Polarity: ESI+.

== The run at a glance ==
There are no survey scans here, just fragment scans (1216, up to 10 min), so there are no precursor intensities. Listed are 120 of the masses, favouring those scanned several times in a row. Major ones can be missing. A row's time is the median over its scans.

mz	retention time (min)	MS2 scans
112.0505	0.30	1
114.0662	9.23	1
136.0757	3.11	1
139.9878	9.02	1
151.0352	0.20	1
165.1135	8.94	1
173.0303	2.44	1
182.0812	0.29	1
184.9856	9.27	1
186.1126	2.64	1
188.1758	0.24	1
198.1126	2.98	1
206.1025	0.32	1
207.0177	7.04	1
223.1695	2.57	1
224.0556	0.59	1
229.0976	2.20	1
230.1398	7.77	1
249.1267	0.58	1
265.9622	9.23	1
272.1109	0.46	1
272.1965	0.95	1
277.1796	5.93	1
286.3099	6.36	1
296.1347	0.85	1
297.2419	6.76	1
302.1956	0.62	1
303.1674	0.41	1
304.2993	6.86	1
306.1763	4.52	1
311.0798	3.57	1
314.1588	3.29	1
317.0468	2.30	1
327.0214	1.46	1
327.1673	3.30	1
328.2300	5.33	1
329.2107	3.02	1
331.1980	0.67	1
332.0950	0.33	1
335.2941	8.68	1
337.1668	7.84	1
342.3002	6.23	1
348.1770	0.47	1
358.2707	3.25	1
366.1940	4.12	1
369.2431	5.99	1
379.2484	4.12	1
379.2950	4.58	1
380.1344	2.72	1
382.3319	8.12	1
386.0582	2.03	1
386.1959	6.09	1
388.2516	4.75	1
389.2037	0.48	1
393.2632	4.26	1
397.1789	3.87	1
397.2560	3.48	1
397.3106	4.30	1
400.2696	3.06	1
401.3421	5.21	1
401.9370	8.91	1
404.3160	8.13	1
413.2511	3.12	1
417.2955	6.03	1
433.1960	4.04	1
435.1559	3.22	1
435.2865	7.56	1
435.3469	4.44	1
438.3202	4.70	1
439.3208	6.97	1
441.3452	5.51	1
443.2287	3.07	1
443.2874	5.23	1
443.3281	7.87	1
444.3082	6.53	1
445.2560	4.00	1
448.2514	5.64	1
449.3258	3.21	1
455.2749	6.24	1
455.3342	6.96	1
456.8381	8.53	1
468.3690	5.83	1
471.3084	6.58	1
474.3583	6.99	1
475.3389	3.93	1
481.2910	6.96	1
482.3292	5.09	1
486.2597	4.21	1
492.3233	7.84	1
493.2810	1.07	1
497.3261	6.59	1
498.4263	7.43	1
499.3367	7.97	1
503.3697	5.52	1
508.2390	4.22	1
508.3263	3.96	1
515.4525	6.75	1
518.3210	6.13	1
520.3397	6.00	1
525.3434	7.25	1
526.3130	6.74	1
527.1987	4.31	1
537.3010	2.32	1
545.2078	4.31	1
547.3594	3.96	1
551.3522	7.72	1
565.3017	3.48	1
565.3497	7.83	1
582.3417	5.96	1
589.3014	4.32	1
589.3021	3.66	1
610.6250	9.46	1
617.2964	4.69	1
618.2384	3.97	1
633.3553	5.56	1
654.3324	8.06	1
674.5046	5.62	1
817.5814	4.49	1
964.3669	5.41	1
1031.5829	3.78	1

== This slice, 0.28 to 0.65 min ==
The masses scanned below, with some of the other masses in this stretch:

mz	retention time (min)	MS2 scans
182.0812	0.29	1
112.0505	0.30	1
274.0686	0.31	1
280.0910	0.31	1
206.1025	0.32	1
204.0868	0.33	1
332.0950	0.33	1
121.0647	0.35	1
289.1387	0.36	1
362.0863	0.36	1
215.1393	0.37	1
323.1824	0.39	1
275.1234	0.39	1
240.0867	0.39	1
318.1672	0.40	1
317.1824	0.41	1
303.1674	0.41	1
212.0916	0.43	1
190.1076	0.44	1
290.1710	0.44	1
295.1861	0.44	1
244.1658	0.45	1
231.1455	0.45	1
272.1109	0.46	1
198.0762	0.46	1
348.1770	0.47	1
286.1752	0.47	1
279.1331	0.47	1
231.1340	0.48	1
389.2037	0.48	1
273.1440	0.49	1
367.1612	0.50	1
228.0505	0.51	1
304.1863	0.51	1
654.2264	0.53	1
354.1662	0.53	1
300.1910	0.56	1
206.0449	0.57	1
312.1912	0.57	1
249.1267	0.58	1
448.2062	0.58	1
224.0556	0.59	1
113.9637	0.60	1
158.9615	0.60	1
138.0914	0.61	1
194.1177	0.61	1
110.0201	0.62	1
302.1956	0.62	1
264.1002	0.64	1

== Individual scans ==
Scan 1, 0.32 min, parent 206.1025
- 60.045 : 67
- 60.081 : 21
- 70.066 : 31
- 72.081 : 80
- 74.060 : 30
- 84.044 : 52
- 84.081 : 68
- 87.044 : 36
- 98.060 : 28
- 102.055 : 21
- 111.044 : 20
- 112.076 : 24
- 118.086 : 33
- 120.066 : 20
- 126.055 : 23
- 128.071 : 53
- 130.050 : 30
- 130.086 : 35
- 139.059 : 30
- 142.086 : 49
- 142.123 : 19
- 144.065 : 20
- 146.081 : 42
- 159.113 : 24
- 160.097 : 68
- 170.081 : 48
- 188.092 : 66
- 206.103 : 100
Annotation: Likely formula C8H15NO5 ([M+H]+, ion C8H16NO5+). Estimated probability 0.86.
Peaks:
60.045 C2H6NO+
60.081 C3H10N+
70.066 C4H8N+
72.081 C4H10N+
74.060 C3H8NO+
84.044 C4H6NO+
84.081 C5H10N+
87.044 C4H7O2+
98.060 C5H8NO+
102.055 C4H8NO2+
111.044 C6H7O2+
112.076 C6H10NO+
118.086 C5H12NO2+
120.066 C4H10NO3+
126.055 C6H8NO2+
128.071 C6H10NO2+
130.050 C5H8NO3+
130.086 C6H12NO2+
142.086 C7H12NO2+
144.065 C6H10NO3+
146.081 C6H12NO3+
160.097 C7H14NO3+
170.081 C8H12NO3+
188.092 C8H14NO4+
206.103 C8H16NO5+ (precursor)

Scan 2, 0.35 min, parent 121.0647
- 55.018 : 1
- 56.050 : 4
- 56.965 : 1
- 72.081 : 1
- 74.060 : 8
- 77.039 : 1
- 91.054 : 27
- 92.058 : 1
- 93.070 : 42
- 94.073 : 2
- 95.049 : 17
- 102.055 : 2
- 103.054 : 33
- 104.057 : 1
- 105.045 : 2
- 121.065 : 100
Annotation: Composition C8H9O+; not identified further. Estimated probability 1.00.
Peaks:
91.054 C7H7+
93.070 C7H9+
95.049 C6H7O+
103.054 C8H7+
121.065 C8H9O+ (precursor)

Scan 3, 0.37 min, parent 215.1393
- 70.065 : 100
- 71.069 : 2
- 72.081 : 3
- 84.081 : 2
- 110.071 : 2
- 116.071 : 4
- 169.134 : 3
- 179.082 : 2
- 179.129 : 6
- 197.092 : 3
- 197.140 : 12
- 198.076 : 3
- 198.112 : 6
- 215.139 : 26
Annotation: Likely formula C10H18N2O3 ([M+H]+, ion C10H19N2O3+). Estimated probability 0.99. Class: Carboxylic acids and derivatives.
Structure candidates for C10H18N2O3 [M+H]+, most likely first:
H-Pro-Val-OH, CC(C)C(NC(=O)C1CCCN1)C(=O)O 24%
other 76%
Peaks:
70.065 C4H8N+
198.112 C10H16NO3+
215.139 C10H19N2O3+ (precursor)

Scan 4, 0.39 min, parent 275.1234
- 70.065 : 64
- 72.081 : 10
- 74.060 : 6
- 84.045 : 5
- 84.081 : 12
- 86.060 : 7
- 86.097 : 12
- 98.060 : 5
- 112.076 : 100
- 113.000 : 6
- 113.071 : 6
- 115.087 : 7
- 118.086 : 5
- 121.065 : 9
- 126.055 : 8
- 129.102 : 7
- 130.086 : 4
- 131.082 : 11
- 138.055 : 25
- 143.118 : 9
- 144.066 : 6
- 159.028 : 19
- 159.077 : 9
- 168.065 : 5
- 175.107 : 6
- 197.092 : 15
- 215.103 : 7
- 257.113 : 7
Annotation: Likely formula C11H18N2O6 ([M+H]+, ion C11H19N2O6+). Estimated probability 0.95. Class: Carboxylic acids and derivatives.
Structure candidates for C11H18N2O6 [M+H]+, most likely first:
CC(=O)NCCCC(NC(=O)CCC(=O)O)C(=O)O (in silico) 11%
CC(=O)NC(CCCNC(=O)CCC(=O)O)C(=O)O (in silico) 6%
other 83%
Peaks:
70.065 C4H8N+
72.081 C4H10N+
74.060 C3H8NO+
84.045 C4H6NO+
84.081 C5H10N+
86.060 C4H8NO+
86.097 C5H12N+
98.060 C5H8NO+
112.076 C6H10NO+
113.071 C5H9N2O+
115.087 C5H11N2O+
118.086 C5H12NO2+
121.065 C8H9O+
126.055 C6H8NO2+
129.102 C6H13N2O+
130.086 C6H12NO2+
131.082 C5H11N2O2+
138.055 C7H8NO2+
143.118 C7H15N2O+
144.066 C6H10NO3+
159.028 C6H7O5+
159.077 C6H11N2O3+
168.065 C8H10NO3+
175.107 C7H15N2O3+
197.092 C9H13N2O3+
215.103 C9H15N2O4+
257.113 C11H17N2O5+

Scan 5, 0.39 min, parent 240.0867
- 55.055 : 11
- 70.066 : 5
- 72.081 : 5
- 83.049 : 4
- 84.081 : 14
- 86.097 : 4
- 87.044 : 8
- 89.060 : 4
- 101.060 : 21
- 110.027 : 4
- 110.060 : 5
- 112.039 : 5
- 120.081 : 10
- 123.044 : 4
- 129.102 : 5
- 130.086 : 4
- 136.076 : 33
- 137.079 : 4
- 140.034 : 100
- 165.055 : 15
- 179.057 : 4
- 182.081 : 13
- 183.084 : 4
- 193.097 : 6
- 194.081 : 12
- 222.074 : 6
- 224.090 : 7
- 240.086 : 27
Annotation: Likely formula C11H13NO5 ([M+H]+, ion C11H14NO5+). Estimated probability 0.93. Class: Pyridines and derivatives.
Peaks:
55.055 C4H7+
70.066 C4H8N+
72.081 C4H10N+
84.081 C5H10N+
87.044 C4H7O2+
101.060 C5H9O2+
110.060 C6H8NO+
112.039 C5H6NO2+
120.081 C8H10N+
123.044 C7H7O2+
136.076 C8H10NO+
140.034 C6H6NO3+
165.055 C9H9O3+
182.081 C9H12NO3+
194.081 C10H12NO3+
240.086 C11H14NO5+ (precursor)

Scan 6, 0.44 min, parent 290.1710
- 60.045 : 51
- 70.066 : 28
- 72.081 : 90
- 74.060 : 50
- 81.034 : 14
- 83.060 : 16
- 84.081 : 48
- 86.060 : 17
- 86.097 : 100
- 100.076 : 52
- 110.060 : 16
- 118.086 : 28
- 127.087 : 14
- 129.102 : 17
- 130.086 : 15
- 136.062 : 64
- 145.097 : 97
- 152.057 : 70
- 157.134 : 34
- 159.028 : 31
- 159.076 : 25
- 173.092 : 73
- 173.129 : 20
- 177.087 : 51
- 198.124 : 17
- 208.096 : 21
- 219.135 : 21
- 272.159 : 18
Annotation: Likely formula C12H23N3O5 ([M+H]+, ion C12H24N3O5+). A better scan would help confirm this. Estimated probability 0.93.
Structure candidates for C12H23N3O5 [M+H]+, most likely first:
Leu-Ala-Ser, CC(C)CC(N)C(=O)NC(C)C(=O)NC(CO)C(=O)O 23%
Ile-Ala-Ser, CCC(C)C(N)C(=O)NC(C)C(=O)NC(CO)C(=O)O 5%
other 72%
Peaks:
60.045 C2H6NO+
70.066 C4H8N+
72.081 C4H10N+
74.060 C3H8NO+
81.034 C5H5O+
83.060 C4H7N2+
84.081 C5H10N+
86.060 C4H8NO+
86.097 C5H12N+
100.076 C5H10NO+
110.060 C6H8NO+
118.086 C5H12NO2+
127.087 C6H11N2O+
129.102 C6H13N2O+
130.086 C6H12NO2+
145.097 C6H13N2O2+
157.134 C8H17N2O+
159.028 C6H7O5+
159.076 C6H11N2O3+
173.092 C7H13N2O3+
173.129 C8H17N2O2+
177.087 C6H13N2O4+
198.124 C9H16N3O2+
208.096 C11H14NO3+
272.159 C12H22N3O4+

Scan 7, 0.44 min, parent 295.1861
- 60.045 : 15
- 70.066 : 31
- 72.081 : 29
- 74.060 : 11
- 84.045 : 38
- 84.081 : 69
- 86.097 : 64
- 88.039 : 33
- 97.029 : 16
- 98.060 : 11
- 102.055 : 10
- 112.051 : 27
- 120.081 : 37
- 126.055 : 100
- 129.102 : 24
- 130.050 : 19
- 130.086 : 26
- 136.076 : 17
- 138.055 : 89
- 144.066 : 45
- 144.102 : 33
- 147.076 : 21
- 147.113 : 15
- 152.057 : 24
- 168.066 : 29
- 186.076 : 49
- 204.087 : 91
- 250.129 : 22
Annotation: Likely formula C12H23NO6 ([M+NH4]+, ion C12H27N2O6+). Estimated probability 0.87. Class: Organooxygen compounds.
Structure candidates for C12H23NO6 [M+NH4]+, most likely first:
CCC(C)OC1OC(CO)C(O)C(O)C1NC(C)=O 9%
CCCCOC1OC(CO)C(O)C(O)C1NC(C)=O 9%
tert-Butyl 2-acetamido-2-deoxy-b-glucopyranoside, CC(=O)NC1C(OC(C)(C)C)OC(CO)C(O)C1O 9%
other 73%
Peaks:
60.045 C2H6NO+
70.066 C4H8N+
72.081 C4H10N+
74.060 C3H8NO+
84.045 C4H6NO+
84.081 C5H10N+
86.097 C5H12N+
88.039 C3H6NO2+
97.029 C5H5O2+
98.060 C5H8NO+
102.055 C4H8NO2+
120.081 C8H10N+
126.055 C6H8NO2+
129.102 C6H13N2O+
130.050 C5H8NO3+
130.086 C6H12NO2+
136.076 C8H10NO+
138.055 C7H8NO2+
144.066 C6H10NO3+
144.102 C7H14NO2+
147.076 C5H11N2O3+
147.113 C6H15N2O2+
152.057 C7H8N2O2+•
250.129 C10H20NO6+

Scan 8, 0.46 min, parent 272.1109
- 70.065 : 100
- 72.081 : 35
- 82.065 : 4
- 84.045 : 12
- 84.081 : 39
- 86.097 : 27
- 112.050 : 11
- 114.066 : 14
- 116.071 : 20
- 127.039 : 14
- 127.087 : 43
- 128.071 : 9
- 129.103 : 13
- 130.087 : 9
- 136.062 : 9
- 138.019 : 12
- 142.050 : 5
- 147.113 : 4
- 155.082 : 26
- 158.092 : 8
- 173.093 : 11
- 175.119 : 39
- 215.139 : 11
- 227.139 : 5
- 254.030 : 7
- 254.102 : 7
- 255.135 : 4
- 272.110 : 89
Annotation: Tentative composition C10H19NNaO6+. Another ion of the same compound would help confirm this. Estimated probability 0.76.
Peaks:
70.065 C4H8N+
72.081 C4H10N+
84.045 C4H6NO+
84.081 C5H10N+
86.097 C5H12N+
116.071 C5H10NO2+
127.039 C6H7O3+
128.071 C6H10NO2+
130.087 C6H12NO2+
138.019 C6H4NO3+
142.050 C6H8NO3+
272.110 C10H19NNaO6+ (precursor)

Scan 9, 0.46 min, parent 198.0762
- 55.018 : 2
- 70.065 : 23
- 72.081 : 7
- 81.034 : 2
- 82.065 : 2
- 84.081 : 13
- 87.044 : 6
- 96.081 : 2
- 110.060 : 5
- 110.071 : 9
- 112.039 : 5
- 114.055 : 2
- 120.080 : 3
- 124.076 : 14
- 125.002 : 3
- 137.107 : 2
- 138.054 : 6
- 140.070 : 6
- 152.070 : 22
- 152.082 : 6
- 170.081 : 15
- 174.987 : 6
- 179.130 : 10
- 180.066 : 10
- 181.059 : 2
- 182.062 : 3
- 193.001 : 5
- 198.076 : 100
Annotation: Likely Succinyl-L-proline, O=C(O)CCC(=O)N1CCCC1C(=O)O (C9H13NO5, [M+H-H2O]+). Estimated probability 0.79.
Structure candidates for C9H13NO5 [M+H-H2O]+, most likely first:
Succinyl-L-proline, O=C(O)CCC(=O)N1CCCC1C(=O)O 79%
other 21%
Peaks:
55.018 C3H3O+
70.065 C4H8N+ pyrrolinium (proline/pyrrolidine immonium)
81.034 C5H5O+
82.065 C5H8N+
84.081 C5H10N+
87.044 C4H7O2+
96.081 C6H10N+
110.060 C6H8NO+
112.039 C5H6NO2+
114.055 C5H8NO2+ (piece *N1CCCC1C(=O)O)
120.080 C8H10N+
124.076 C7H10NO+
138.054 C7H8NO2+
140.070 C7H10NO2+
152.070 C8H10NO2+
170.081 C8H12NO3+
180.066 C9H10NO3+
198.076 C9H12NO4+ (precursor)

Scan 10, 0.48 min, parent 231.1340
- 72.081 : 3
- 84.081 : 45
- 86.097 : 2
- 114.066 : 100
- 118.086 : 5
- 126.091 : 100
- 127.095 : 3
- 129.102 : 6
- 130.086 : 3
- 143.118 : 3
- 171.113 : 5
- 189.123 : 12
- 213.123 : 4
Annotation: Composition C10H19N2O4+; not identified further. Estimated probability 1.00. Class: Carboxylic acids and derivatives.
Peaks:
84.081 C5H10N+
118.086 C5H12NO2+
126.091 C7H12NO+
129.102 C6H13N2O+
171.113 C8H15N2O2+
189.123 C8H17N2O3+

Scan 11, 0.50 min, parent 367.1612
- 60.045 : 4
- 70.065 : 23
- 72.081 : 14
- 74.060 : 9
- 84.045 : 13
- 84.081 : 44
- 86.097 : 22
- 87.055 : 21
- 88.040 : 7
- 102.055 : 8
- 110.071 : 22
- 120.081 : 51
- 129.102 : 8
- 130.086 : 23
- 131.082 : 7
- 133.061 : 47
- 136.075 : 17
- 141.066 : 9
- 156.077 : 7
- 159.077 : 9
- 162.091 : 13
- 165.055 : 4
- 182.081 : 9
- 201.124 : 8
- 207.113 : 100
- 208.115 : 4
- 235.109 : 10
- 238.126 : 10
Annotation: Tentatively Ser-Phe-Asn, NC(=O)CC(NC(=O)C(Cc1ccccc1)NC(=O)C(N)CO)C(=O)O or a related isomer (C16H22N4O6, [M+H]+). Estimated probability 0.54. Class: Polypeptides.
Peaks:
60.045 C2H6NO+
70.065 C4H8N+
72.081 C4H10N+
74.060 C3H8NO+
84.045 C4H6NO+
84.081 C5H10N+
86.097 C5H12N+
87.055 C3H7N2O+
88.040 C3H6NO2+
102.055 C4H8NO2+
110.071 C5H8N3+
120.081 C8H10N+
129.102 C6H13N2O+
130.086 C6H12NO2+
131.082 C5H11N2O2+
133.061 C4H9N2O3+
136.075 C8H10NO+
141.066 C6H9N2O2+
156.077 C6H10N3O2+
159.077 C6H11N2O3+
162.091 C10H12NO+
182.081 C9H12NO3+
201.124 C9H17N2O3+
207.113 C11H15N2O2+

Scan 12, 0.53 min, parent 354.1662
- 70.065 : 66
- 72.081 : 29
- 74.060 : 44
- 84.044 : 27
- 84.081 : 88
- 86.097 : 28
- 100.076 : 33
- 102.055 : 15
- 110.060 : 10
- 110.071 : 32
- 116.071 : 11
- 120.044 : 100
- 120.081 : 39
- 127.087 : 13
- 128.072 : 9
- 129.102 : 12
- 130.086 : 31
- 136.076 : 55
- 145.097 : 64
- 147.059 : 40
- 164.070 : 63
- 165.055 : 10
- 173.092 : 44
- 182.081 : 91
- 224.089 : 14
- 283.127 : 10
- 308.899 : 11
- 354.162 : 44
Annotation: Likely formula C16H23N3O6 ([M+H]+, ion C16H24N3O6+). Estimated probability 0.96.
Structure candidates for C16H23N3O6 [M+H]+, most likely first:
Thr-Ala-Tyr, CC(NC(=O)C(N)C(C)O)C(=O)NC(Cc1ccc(O)cc1)C(=O)O 11%
Ala-Thr-Tyr, CC(N)C(=O)NC(C(=O)NC(Cc1ccc(O)cc1)C(=O)O)C(C)O 9%
other 80%
Peaks:
70.065 C4H8N+
72.081 C4H10N+
74.060 C3H8NO+
84.044 C4H6NO+
84.081 C5H10N+
86.097 C5H12N+
100.076 C5H10NO+
102.055 C4H8NO2+
110.060 C6H8NO+
110.071 C5H8N3+
116.071 C5H10NO2+
120.044 C7H6NO+
120.081 C8H10N+
127.087 C6H11N2O+
129.102 C6H13N2O+
130.086 C6H12NO2+
136.076 C8H10NO+
145.097 C6H13N2O2+
164.070 C9H10NO2+
165.055 C9H9O3+
173.092 C7H13N2O3+
182.081 C9H12NO3+
354.162 C16H24N3O6+ (precursor)

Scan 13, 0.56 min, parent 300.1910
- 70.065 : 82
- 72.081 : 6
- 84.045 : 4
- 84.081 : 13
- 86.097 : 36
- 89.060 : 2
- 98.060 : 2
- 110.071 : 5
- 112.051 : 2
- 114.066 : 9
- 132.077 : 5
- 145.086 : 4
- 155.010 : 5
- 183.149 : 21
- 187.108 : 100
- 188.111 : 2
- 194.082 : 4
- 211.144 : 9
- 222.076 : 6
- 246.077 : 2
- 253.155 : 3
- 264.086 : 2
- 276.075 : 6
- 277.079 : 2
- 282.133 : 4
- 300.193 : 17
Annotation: Likely formula C14H25N3O4 ([M+H]+, ion C14H26N3O4+). Estimated probability 0.97.
Structure candidates for C14H25N3O4 [M+H]+, most likely first:
Ile-Pro-Ala, CCC(C)C(N)C(=O)N1CCCC1C(=O)NC(C)C(=O)O 16%
Leu-Pro-Ala, CC(C)CC(N)C(=O)N1CCCC1C(=O)NC(C)C(=O)O 11%
other 73%
Peaks:
70.065 C4H8N+
72.081 C4H10N+
84.045 C4H6NO+
84.081 C5H10N+
86.097 C5H12N+
110.071 C5H8N3+
114.066 C4H8N3O+
132.077 C4H10N3O2+
145.086 C7H13O3+
183.149 C10H19N2O+
187.108 C8H15N2O3+
211.144 C11H19N2O2+
300.193 C14H26N3O4+ (precursor)

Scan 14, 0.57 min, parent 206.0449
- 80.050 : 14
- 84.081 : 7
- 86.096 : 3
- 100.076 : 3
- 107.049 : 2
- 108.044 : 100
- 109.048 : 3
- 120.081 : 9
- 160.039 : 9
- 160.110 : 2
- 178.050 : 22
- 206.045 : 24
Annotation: Composition C10H8NO4+; not identified further. A better scan would help confirm this. Estimated probability 0.97.
Peaks:
108.044 C6H6NO+
160.039 C9H6NO2+
178.050 C9H8NO3+
206.045 C10H8NO4+ (precursor)

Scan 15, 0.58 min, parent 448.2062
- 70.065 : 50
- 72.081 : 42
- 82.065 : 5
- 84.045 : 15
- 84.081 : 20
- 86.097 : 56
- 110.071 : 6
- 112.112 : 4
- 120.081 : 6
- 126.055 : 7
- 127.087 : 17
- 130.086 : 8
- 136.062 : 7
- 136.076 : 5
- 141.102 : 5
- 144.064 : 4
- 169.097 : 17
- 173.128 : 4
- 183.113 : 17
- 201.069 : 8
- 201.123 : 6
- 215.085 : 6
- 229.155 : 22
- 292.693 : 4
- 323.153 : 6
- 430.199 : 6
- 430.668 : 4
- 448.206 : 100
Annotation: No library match. Ranked ion formulas (unconfirmed): C22H30N3O7+, score 0.17. By mass alone: 169.097 C8H13N2O2+, 141.102 C7H13N2O+, 136.076 C8H10NO+, 136.062 C5H6N5+, 127.087 C6H11N2O+, 120.081 C8H10N+, 112.112 C7H14N+, 110.071 C5H8N3+, 86.097 C5H12N+, 84.081 C5H10N+, 84.045 C4H6NO+, 82.065 C5H8N+, 72.081 C4H10N+, 70.065 C4H8N+. Often a marker: 86.097 (leucine or isoleucine immonium), 84.081 (lysine or pipecolate immonium), 84.045 (glutamate or glutamine fragment); isomers are possible.

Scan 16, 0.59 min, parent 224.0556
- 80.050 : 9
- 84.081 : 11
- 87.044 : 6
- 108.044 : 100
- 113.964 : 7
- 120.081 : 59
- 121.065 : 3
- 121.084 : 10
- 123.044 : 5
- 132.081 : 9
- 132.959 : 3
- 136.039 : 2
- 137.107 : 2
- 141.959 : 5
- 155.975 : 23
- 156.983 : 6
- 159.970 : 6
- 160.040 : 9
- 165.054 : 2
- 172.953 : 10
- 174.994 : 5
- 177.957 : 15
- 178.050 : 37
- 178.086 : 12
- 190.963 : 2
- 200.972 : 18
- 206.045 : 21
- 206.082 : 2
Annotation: Tentative composition C10H10NO5+. Estimated probability 0.53.
Peaks:
80.050 C5H6N+
87.044 C4H7O2+
108.044 C6H6NO+
123.044 C7H7O2+
160.040 C9H6NO2+
178.050 C9H8NO3+
206.045 C10H8NO4+

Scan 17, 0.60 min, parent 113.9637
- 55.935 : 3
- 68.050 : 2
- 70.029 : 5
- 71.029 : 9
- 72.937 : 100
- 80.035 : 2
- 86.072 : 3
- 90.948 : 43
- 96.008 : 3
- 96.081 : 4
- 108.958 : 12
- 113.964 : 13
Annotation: Likely iron adduct ion: FeC2H4NO+. Estimated probability 0.97.

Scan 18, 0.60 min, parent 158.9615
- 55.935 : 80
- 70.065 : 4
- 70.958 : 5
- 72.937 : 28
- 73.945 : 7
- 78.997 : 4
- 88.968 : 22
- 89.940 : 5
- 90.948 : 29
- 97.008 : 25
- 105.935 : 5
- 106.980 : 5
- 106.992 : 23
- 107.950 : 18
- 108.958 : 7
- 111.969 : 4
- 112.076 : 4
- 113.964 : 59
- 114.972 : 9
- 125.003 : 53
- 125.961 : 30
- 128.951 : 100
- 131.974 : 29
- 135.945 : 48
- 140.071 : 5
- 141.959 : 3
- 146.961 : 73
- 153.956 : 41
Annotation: Likely salt cluster ion. Estimated probability 0.80.

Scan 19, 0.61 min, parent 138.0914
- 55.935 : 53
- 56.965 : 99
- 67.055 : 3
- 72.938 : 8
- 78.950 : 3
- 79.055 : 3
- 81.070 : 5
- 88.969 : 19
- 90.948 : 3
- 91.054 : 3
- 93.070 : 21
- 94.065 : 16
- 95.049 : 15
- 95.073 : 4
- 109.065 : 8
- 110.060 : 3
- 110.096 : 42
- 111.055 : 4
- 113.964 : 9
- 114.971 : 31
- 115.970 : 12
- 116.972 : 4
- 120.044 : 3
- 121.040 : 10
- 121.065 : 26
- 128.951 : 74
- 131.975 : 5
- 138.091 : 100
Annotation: Tentative composition C8H12NO+.

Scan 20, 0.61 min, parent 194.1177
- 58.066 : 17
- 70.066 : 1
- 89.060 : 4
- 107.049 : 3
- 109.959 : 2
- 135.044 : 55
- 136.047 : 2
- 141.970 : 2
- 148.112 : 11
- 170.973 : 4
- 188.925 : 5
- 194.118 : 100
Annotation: [M]+ of C11H16NO2; best candidate, uncertain: (4-carboxyphenyl)methyl-trimethylazanium, C[N+](C)(C)Cc1ccc(C(=O)O)cc1. Estimated probability 0.55.
Structure candidates for C11H16NO2 [M]+, most likely first:
(4-carboxyphenyl)methyl-trimethylazanium, C[N+](C)(C)Cc1ccc(C(=O)O)cc1 55%
(3-carboxyphenyl)methyl-trimethylazanium, C[N+](C)(C)Cc1cccc(C(=O)O)c1 6%
other 39%
Peaks:
58.066 C3H8N+
107.049 C7H7O+
135.044 C8H7O2+
148.112 C10H14N+
194.118 C11H16NO2+ (precursor)

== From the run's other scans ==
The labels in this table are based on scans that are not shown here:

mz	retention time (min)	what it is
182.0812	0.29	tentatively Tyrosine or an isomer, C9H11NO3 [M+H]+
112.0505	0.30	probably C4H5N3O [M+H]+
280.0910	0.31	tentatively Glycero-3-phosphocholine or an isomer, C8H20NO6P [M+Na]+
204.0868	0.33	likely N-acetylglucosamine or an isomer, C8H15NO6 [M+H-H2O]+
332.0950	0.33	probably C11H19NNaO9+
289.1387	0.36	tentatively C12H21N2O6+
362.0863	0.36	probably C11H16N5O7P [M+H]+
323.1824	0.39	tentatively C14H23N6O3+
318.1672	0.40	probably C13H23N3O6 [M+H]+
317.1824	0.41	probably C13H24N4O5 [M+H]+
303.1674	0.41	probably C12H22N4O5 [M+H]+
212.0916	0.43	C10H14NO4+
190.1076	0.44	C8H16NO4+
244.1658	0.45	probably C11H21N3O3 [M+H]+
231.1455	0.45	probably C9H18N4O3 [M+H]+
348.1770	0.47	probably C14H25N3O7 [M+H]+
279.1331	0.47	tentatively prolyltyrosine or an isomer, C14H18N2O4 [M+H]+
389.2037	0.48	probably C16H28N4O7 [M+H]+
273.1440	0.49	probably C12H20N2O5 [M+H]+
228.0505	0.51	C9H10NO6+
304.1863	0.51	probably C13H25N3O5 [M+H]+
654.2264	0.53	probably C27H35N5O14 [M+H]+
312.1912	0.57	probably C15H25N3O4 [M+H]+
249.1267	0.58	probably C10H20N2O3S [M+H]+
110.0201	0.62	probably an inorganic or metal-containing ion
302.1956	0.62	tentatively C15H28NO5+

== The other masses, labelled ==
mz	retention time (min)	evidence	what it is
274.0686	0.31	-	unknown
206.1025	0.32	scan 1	probably C8H15NO5 [M+H]+
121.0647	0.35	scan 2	C8H9O+
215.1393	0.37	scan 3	probably C10H18N2O3 [M+H]+
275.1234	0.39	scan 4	probably C11H18N2O6 [M+H]+
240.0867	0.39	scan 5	probably C11H13NO5 [M+H]+
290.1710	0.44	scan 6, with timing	probably [M+NH4]+ of the molecule that gives 273.1440 (C12H20N2O5)
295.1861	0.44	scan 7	probably C12H23NO6 [M+NH4]+
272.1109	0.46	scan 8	tentatively C10H19NNaO6+
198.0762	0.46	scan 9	likely Succinyl-L-proline, C9H13NO5 [M+H-H2O]+
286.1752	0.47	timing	probably [M+H-H2O]+ of the molecule that gives 304.1863 (C13H25N3O5)
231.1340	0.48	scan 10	C10H19N2O4+
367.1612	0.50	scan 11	tentatively Ser-Phe-Asn or an isomer, C16H22N4O6 [M+H]+
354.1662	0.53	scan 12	probably C16H23N3O6 [M+H]+
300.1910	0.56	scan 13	probably C14H25N3O4 [M+H]+
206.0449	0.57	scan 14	probably C10H8NO4+
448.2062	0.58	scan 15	unknown
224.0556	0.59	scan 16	tentatively C10H10NO5+
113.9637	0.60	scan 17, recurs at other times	probably an iron adduct ion (perhaps background, or a peak's tail)
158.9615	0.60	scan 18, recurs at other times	probably a salt cluster ion (perhaps background, or a peak's tail)
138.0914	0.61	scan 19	tentatively C8H12NO+
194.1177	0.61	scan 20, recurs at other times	tentatively (4-carboxyphenyl)methyl-trimethylazanium, C11H16NO2 [M]+, usually a lab contaminant (perhaps background, or a peak's tail)
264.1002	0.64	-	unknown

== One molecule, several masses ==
- At 0.49 min, 2 masses probably come from one molecule, C12H20N2O5: 273.1440 [M+H]+ and 290.1710 [M+NH4]+.
- At 0.51 min, 2 masses probably come from one molecule, C13H25N3O5: 304.1863 [M+H]+ and 286.1752 [M+H-H2O]+.